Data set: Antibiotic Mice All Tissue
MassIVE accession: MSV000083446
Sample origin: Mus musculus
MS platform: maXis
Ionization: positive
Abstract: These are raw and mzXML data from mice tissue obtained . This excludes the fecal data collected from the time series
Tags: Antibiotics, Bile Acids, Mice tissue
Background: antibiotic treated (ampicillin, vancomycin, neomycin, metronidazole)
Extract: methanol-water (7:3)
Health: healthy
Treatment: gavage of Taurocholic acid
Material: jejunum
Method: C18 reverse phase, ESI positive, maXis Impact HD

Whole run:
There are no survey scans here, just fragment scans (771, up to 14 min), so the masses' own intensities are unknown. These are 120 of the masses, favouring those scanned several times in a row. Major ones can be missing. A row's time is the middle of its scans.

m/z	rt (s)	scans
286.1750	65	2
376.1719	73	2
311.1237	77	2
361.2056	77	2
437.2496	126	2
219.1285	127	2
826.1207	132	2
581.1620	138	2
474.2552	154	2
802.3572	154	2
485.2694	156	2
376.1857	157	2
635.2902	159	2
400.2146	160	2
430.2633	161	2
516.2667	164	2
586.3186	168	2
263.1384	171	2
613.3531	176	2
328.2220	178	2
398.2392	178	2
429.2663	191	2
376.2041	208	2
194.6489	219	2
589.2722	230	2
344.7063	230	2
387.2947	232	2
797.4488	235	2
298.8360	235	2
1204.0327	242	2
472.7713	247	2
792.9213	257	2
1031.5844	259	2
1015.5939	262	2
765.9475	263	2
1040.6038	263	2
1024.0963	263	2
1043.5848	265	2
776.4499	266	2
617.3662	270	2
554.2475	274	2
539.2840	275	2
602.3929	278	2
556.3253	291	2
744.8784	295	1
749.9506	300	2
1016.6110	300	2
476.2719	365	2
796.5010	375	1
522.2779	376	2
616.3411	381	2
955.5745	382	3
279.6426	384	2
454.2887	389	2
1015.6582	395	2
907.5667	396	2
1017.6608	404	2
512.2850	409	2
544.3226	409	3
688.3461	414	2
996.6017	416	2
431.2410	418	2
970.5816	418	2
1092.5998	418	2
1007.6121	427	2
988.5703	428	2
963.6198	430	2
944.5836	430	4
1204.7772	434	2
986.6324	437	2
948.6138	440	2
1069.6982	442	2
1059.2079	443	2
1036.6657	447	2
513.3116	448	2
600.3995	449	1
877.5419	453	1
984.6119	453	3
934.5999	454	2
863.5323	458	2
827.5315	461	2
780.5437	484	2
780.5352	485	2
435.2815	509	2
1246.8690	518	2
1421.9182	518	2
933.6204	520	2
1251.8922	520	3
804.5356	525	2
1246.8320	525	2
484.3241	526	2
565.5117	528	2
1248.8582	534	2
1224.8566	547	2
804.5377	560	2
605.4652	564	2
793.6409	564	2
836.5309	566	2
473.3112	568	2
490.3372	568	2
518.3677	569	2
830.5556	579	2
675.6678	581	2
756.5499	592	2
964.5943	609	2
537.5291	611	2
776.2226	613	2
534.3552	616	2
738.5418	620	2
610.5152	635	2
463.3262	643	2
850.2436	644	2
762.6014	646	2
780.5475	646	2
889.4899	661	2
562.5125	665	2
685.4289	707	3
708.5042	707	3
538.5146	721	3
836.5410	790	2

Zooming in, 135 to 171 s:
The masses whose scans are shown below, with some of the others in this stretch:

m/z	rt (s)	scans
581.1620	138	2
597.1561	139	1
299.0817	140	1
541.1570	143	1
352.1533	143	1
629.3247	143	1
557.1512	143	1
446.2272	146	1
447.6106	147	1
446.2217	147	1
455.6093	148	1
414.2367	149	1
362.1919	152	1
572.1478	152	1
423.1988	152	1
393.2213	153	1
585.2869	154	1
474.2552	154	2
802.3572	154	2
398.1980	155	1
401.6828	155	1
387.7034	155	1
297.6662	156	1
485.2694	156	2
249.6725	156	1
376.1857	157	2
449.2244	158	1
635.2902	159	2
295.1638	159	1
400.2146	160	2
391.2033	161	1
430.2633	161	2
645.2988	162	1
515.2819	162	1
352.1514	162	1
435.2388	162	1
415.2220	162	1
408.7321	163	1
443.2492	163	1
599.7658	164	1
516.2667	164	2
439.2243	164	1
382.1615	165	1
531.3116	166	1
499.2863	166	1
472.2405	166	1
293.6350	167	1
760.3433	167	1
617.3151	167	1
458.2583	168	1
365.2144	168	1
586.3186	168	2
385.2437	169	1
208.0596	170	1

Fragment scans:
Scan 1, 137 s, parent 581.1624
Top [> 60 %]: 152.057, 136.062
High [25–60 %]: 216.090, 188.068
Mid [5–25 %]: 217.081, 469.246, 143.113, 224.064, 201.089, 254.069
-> Best ion formula, uncertain: C20H26N10O9P+. Class: Purine nucleotides.

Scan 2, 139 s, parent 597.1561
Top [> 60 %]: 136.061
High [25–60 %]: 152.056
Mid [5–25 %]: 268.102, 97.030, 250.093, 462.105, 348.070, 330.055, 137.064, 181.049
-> Tentatively Nc1ncnc2c1ncn2C1OC(COP(=O)(O)OC2C(CO)OC(n3cnc4c(N)ncnc43)C2O)C(O)C1O or a related isomer (C20H25N10O10P, [M+H]+). Class: Purine nucleotides.
Candidates for C20H25N10O10P [M+H]+, with the chance of each:
Nc1ncnc2c1ncn2C1OC(COP(=O)(O)OC2C(CO)OC(n3cnc4c(N)ncnc43)C2O)C(O)C1O (0.32)
Nc1ncnc2c1ncn2C1OC(COP(=O)(O)OC2C(O)C(CO)OC2n2cnc3c(N)ncnc32)C(O)C1O (0.10)
Nc1ncnc2c1ncn2C1OC(COP(=O)(O)OCC2OC(n3cnc4c(N)ncnc43)C(O)C2O)C(O)C1O (0.04)
COC1OC(n2cnc3c(N)ncnc32)C(O)C1OP(=O)(O)OCC1OC(n2cnc3c(N)ncnc32)C(O)C1O (0.04)
other (0.50)

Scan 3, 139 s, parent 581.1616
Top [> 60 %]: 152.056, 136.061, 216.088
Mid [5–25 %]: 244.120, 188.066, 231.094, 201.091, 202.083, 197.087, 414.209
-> Best ion formula, uncertain: C20H26N10O9P+.
Annotated peaks:
197.087 C4H13N4O5+
Candidates for C20H25N10O9P [M+H]+, with the chance of each:
Nc1nc2c(ncn2C2CC(O)C(COP(=O)(O)OC3CC(n4cnc5c(N)ncnc54)OC3CO)O2)c(=O)[nH]1 (0.36)
Nc1nc2c(ncn2C2CC(OP(=O)(O)OCC3OC(n4cnc5c(N)ncnc54)CC3O)C(CO)O2)c(=O)[nH]1 (0.09)
other (0.55)

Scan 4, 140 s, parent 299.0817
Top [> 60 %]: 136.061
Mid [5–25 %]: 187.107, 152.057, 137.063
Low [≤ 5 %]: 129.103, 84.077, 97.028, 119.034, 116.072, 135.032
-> Formula candidates: C11H15N4O4S+, score 0.08.

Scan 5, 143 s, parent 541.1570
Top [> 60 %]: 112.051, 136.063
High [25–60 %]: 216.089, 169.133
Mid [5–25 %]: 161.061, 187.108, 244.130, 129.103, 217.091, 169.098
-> By mass alone: 129.103 C6H13N2O+.

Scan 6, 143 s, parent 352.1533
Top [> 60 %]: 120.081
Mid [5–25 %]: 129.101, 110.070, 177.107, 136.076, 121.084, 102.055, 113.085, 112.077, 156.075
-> By mass alone: 120.081 C8H10N+, 102.055 C4H8NO2+.

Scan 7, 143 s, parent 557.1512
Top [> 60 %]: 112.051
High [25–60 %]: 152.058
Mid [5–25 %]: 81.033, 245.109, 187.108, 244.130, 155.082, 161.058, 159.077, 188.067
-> Best ion formula, uncertain: C19H26N8O10P+.
Annotated peaks:
81.033 C5H5O+
112.051 C4H6N3O+
155.082 C5H16O3P+
159.077 C6H11N2O3+
Candidates for C19H25N8O10P [M+H]+, with the chance of each:
N=c1ccn(C2CC(OP(=O)(O)OCC3OC(n4cnc5c(O)nc(=N)[nH]c54)CC3O)C(CO)O2)c(O)n1 (0.22)
Nc1ccn(C2CC(O)C(COP(=O)(O)OC3CC(n4cnc5c(=O)[nH]c(N)nc54)OC3CO)O2)c(=O)n1 (0.11)
other (0.67)

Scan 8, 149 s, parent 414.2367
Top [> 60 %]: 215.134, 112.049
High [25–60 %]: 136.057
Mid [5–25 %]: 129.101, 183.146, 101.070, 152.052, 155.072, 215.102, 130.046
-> By mass alone: 101.070 C4H9N2O+.

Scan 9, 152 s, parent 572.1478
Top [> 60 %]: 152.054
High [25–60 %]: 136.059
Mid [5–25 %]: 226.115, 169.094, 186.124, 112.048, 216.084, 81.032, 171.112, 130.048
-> Best ion formula, uncertain: C20H27N7O11P+.
Annotated peaks:
136.059 C4H10NO4+
152.054 C4H10NO5+
169.094 C6H11N5O+•
226.115 C5H16N5O5+
Candidates for C20H26N7O11P [M+H]+, with the chance of each:
Cc1cn(C2CC(OP(=O)(O)OCC3OC(n4cnc5c(=O)[nH]c(N)nc54)CC3O)C(CO)O2)c(=O)[nH]c1=O (0.33)
Cc1cn(C2CC(CO)C(OP(=O)(O)OCC3OC(n4cnc5c(=O)[nH]c(N)nc54)CC3O)O2)c(=O)[nH]c1=O (0.04)
COC1C(OP(=O)(O)OCC2OC(n3cnc4c(N)ncnc43)CC2O)C(CO)OC1n1ccc(=O)[nH]c1=O (0.04)
Cc1c2n(c(=O)[nH]c1=O)COC(CO)(COP(=O)(O)OC1CC(n3cnc4c(=O)[nH]c(N)nc43)OC1CO)C2 (0.03)
other (0.56)

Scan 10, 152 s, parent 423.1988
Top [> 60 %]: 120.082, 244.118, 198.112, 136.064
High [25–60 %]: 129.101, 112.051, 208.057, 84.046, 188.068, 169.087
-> By mass alone: 120.082 C8H10N+.

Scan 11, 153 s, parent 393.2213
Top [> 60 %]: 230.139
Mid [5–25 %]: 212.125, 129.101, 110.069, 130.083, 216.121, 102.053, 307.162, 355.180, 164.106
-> C17H33N2O8+; most likely C17H32N2O8 as [M+H]+. No structure assigned. Class: Carboxylic acids and derivatives. This scan alone may not settle the call.
Annotated peaks:
164.106 C10H14NO+
216.121 C10H18NO4+
230.139 C11H20NO4+

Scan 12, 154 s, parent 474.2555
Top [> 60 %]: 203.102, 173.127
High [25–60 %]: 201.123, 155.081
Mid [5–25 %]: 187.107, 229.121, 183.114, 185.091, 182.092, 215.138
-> Unknown.

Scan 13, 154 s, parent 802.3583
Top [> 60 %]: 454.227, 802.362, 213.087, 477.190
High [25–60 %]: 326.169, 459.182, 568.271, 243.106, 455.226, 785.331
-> Precursor loses NH3 to 785.331.

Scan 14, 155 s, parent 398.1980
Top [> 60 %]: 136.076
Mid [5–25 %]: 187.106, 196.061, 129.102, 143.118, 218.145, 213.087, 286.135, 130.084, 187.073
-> Unknown.

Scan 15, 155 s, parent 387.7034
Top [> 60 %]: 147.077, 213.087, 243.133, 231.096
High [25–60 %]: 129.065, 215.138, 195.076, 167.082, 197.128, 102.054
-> By mass alone: 102.054 C4H8NO2+.

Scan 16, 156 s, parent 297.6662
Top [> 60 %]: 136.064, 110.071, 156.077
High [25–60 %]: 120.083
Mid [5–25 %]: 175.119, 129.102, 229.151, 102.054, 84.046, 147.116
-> No annotation.

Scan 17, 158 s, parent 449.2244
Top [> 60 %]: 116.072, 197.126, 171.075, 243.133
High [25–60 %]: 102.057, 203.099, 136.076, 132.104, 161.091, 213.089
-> C18H33N4O9+; most likely C18H32N4O9 as [M+H]+. No structure assigned. This scan alone may not settle the call.
Annotated peaks:
136.076 C8H10NO+
161.091 C6H13N2O3+
171.075 C7H11N2O3+
243.133 C11H19N2O4+
Candidates for C18H32N4O9 [M+H]+, with the chance of each:
CC(C)CC(NC(=O)C(CCC(=O)O)NC(=O)C(NC(=O)C(N)CO)C(C)O)C(=O)O (in silico) (0.08)
CCC(C)C(NC(=O)C(CCC(=O)O)NC(=O)C(NC(=O)C(N)CO)C(C)O)C(=O)O (in silico) (0.03)
other (0.89)

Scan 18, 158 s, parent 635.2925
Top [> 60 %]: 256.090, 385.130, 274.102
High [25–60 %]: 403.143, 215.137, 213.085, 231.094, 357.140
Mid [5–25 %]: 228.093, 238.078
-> Best ion formula, uncertain: C25H43N6O13+. This scan alone may not settle the call.
Annotated peaks:
231.094 C4H15N4O7+
238.078 C5H12N5O6+
274.102 C10H16N3O6+
385.130 C10H21N6O10+

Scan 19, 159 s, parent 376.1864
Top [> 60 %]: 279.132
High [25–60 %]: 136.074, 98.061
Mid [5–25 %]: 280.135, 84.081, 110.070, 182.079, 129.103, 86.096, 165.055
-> Best ion formula, uncertain: C19H26N3O5+.
Annotated peaks:
84.081 C5H10N+
86.096 C5H12N+
98.061 C5H8NO+
110.070 C5H8N3+
129.103 C6H13N2O+
136.074 C8H10NO+
165.055 C9H9O3+
182.079 C9H12NO3+
279.132 C14H19N2O4+ (loss of C5H7NO)

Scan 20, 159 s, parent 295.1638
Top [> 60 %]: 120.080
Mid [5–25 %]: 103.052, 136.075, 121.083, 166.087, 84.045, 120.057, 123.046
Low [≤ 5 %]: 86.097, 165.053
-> C15H23N2O4+; most likely C15H22N2O4 as [M+H]+. No structure assigned. Class: Carboxylic acids and derivatives.
Annotated peaks:
84.045 C4H6NO+
86.097 C5H12N+
120.080 C8H10N+
136.075 C8H10NO+
166.087 C9H12NO2+
Candidates for C15H22N2O4 [M+H]+, with the chance of each:
2-(6-aminohexanoylamino)-3-(4-hydroxyphenyl)propanoic acid, NCCCCCC(=O)NC(Cc1ccc(O)cc1)C(=O)O (0.14)
H-Leu-Tyr-OH, CC(C)CC(N)C(=O)NC(Cc1ccc(O)cc1)C(=O)O (0.13)
Ile-Tyr, CCC(C)C(N)C(=O)NC(Cc1ccc(O)cc1)C(=O)O (0.04)
other (0.69)

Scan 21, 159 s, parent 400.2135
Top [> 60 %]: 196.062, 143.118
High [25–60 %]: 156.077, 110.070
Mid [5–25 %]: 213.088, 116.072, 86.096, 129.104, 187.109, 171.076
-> By mass alone: 143.118 C7H15N2O+, 86.096 C5H12N+.

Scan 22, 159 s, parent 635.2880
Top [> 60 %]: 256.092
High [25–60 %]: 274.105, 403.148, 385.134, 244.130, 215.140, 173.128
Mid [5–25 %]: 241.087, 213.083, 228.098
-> C25H43N6O13+; most likely C25H42N6O13 as [M+H]+. No structure assigned. Class: Polypeptides. This scan alone may not settle the call.
Annotated peaks:
173.128 C8H17N2O2+
213.083 C4H13N4O6+
215.140 C10H19N2O3+
228.098 C9H14N3O4+
241.087 C15H13O3+
244.130 C10H18N3O4+
256.092 C10H14N3O5+
403.148 C15H23N4O9+

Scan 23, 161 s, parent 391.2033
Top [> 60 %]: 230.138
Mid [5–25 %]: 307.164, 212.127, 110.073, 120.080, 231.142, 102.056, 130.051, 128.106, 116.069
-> By mass alone: 120.080 C8H10N+, 116.069 C5H10NO2+, 102.056 C4H8NO2+.

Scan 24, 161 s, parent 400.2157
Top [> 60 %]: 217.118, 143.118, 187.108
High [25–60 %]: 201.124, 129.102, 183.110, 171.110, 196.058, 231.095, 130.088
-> Unassigned.

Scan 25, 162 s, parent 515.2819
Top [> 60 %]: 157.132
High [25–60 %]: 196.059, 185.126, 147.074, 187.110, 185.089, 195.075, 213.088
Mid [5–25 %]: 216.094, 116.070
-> By mass alone: 116.070 C5H10NO2+.

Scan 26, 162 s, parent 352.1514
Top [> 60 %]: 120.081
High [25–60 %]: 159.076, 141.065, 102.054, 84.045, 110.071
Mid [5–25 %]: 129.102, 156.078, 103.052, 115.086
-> C16H22N3O6+; most likely C16H21N3O6 as [M+H]+. No structure assigned.
Annotated peaks:
84.045 C4H6NO+
102.054 C4H8NO2+
110.071 C5H8N3+
115.086 C5H11N2O+
120.081 C8H10N+
129.102 C6H13N2O+
141.065 C6H9N2O2+
159.076 C6H11N2O3+
Candidates for C16H21N3O6 [M+H]+, with the chance of each:
Glu-Gly-Phe, NC(CCC(=O)O)C(=O)NCC(=O)NC(Cc1ccccc1)C(=O)O (0.32)
Gly-Glu-Phe, NCC(=O)NC(CCC(=O)O)C(=O)NC(Cc1ccccc1)C(=O)O (0.06)
Ala-Asp-Phe, CC(N)C(=O)NC(CC(=O)O)C(=O)NC(Cc1ccccc1)C(=O)O (0.04)
Phe-Glu-Gly, NC(Cc1ccccc1)C(=O)NC(CCC(=O)O)C(=O)NCC(=O)O (0.03)
other (0.55)

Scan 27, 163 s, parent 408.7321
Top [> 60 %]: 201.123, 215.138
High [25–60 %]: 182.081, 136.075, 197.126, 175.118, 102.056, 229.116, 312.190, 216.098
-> By mass alone: 102.056 C4H8NO2+.

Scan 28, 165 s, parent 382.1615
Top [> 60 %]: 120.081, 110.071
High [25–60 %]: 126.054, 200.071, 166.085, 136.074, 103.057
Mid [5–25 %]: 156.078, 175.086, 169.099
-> Tentatively Thr-Asp-Phe, CC(O)C(N)C(=O)NC(CC(=O)O)C(=O)NC(Cc1ccccc1)C(=O)O or a related isomer (C17H23N3O7, [M+H]+). This scan alone may not settle the call.
Annotated peaks:
110.071 C5H8N3+
120.081 C8H10N+
126.054 C6H8NO2+
136.074 C8H10NO+
166.085 C9H12NO2+
175.086 C10H11N2O+
200.071 C12H10NO2+

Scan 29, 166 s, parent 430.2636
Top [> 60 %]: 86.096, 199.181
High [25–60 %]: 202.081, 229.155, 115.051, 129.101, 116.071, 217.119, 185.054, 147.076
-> By mass alone: 116.071 C5H10NO2+, 86.096 C5H12N+.

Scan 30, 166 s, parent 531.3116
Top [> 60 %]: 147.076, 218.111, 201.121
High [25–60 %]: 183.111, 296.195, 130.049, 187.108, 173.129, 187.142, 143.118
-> By mass alone: 147.076 C5H11N2O3+.

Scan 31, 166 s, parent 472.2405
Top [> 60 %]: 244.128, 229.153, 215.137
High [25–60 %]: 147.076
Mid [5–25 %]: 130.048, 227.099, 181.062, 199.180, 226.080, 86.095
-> Best ion formula, uncertain: C20H34N5O8+. This ion alone may not settle the call.
Annotated peaks:
86.095 C5H12N+
147.076 C5H11N2O3+
181.062 C11H7N3+•
199.180 C11H23N2O+
229.153 C11H21N2O3+
244.128 C10H18N3O4+

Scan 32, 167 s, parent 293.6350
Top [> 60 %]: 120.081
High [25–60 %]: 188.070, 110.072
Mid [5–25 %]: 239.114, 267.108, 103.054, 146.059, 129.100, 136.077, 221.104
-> Unassigned.

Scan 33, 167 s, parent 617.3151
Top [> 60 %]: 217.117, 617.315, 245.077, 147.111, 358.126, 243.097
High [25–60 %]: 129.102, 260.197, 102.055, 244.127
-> C26H45N6O11+; most likely C26H44N6O11 as [M+H]+. No structure assigned. This scan alone may not settle the call.
Annotated peaks:
102.055 C4H8NO2+
129.102 C6H13N2O+
244.127 C8H16N6O3+•
260.197 C12H26N3O3+
358.126 C14H20N3O8+
617.315 C26H45N6O11+ (precursor)

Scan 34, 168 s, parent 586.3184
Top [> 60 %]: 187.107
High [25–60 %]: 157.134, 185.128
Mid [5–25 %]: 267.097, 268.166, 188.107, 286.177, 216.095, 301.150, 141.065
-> C25H44N7O9+; most likely C25H43N7O9 as [M+H]+. No structure assigned. Class: Polypeptides.
Annotated peaks:
141.065 C6H9N2O2+
157.134 C8H17N2O+
185.128 C9H17N2O2+
187.107 C8H15N2O3+
268.166 C13H22N3O3+

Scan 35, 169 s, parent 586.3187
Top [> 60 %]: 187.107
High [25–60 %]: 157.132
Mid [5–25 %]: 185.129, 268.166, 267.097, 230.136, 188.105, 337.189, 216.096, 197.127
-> C25H44N7O9+; most likely C25H43N7O9 as [M+H]+. No structure assigned. Class: Polypeptides.
Annotated peaks:
185.129 C9H17N2O2+
187.107 C8H15N2O3+
197.127 C10H17N2O2+
230.136 C7H16N7O2+
337.189 C18H27NO5+•

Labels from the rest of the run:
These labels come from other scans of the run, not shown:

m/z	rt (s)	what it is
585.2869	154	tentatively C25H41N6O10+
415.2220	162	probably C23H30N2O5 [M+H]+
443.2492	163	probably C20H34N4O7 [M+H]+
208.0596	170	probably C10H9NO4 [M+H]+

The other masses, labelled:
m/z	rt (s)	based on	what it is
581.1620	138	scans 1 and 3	tentatively C20H26N10O9P+
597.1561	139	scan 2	tentatively Nc1ncnc2c1ncn2C1OC(COP(=O)(O)OC2C(CO)OC(n3cnc4c(N)ncnc43)C2O)C(O)C1O or an isomer, C20H25N10O10P [M+H]+
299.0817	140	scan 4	unknown
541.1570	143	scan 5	unknown
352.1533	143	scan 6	unknown
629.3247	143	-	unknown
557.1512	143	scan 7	tentatively C19H26N8O10P+
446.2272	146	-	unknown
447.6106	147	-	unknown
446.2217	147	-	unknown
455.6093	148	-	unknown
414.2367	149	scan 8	unknown
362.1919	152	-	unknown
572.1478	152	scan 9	tentatively C20H27N7O11P+
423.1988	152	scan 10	unknown
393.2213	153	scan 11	probably C17H32N2O8 [M+H]+
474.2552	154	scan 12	unknown
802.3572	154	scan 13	unknown
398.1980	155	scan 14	unknown
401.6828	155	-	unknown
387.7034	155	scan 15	unknown
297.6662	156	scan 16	unknown
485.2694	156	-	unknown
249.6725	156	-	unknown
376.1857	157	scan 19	tentatively C19H26N3O5+
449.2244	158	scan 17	probably C18H32N4O9 [M+H]+
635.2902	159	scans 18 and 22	probably C25H42N6O13 [M+H]+
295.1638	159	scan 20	probably C15H22N2O4 [M+H]+
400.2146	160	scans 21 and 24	unknown
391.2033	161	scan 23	unknown
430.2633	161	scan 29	unknown
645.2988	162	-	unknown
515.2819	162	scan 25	unknown
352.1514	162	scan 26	probably C16H21N3O6 [M+H]+
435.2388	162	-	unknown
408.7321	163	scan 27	unknown
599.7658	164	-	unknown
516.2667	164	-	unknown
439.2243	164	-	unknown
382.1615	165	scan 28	tentatively Thr-Asp-Phe or an isomer, C17H23N3O7 [M+H]+
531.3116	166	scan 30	unknown
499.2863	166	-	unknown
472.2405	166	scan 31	tentatively C20H34N5O8+
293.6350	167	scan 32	unknown
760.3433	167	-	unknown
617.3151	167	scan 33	probably C26H44N6O11 [M+H]+
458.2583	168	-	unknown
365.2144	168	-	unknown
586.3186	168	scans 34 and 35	probably C25H43N7O9 [M+H]+
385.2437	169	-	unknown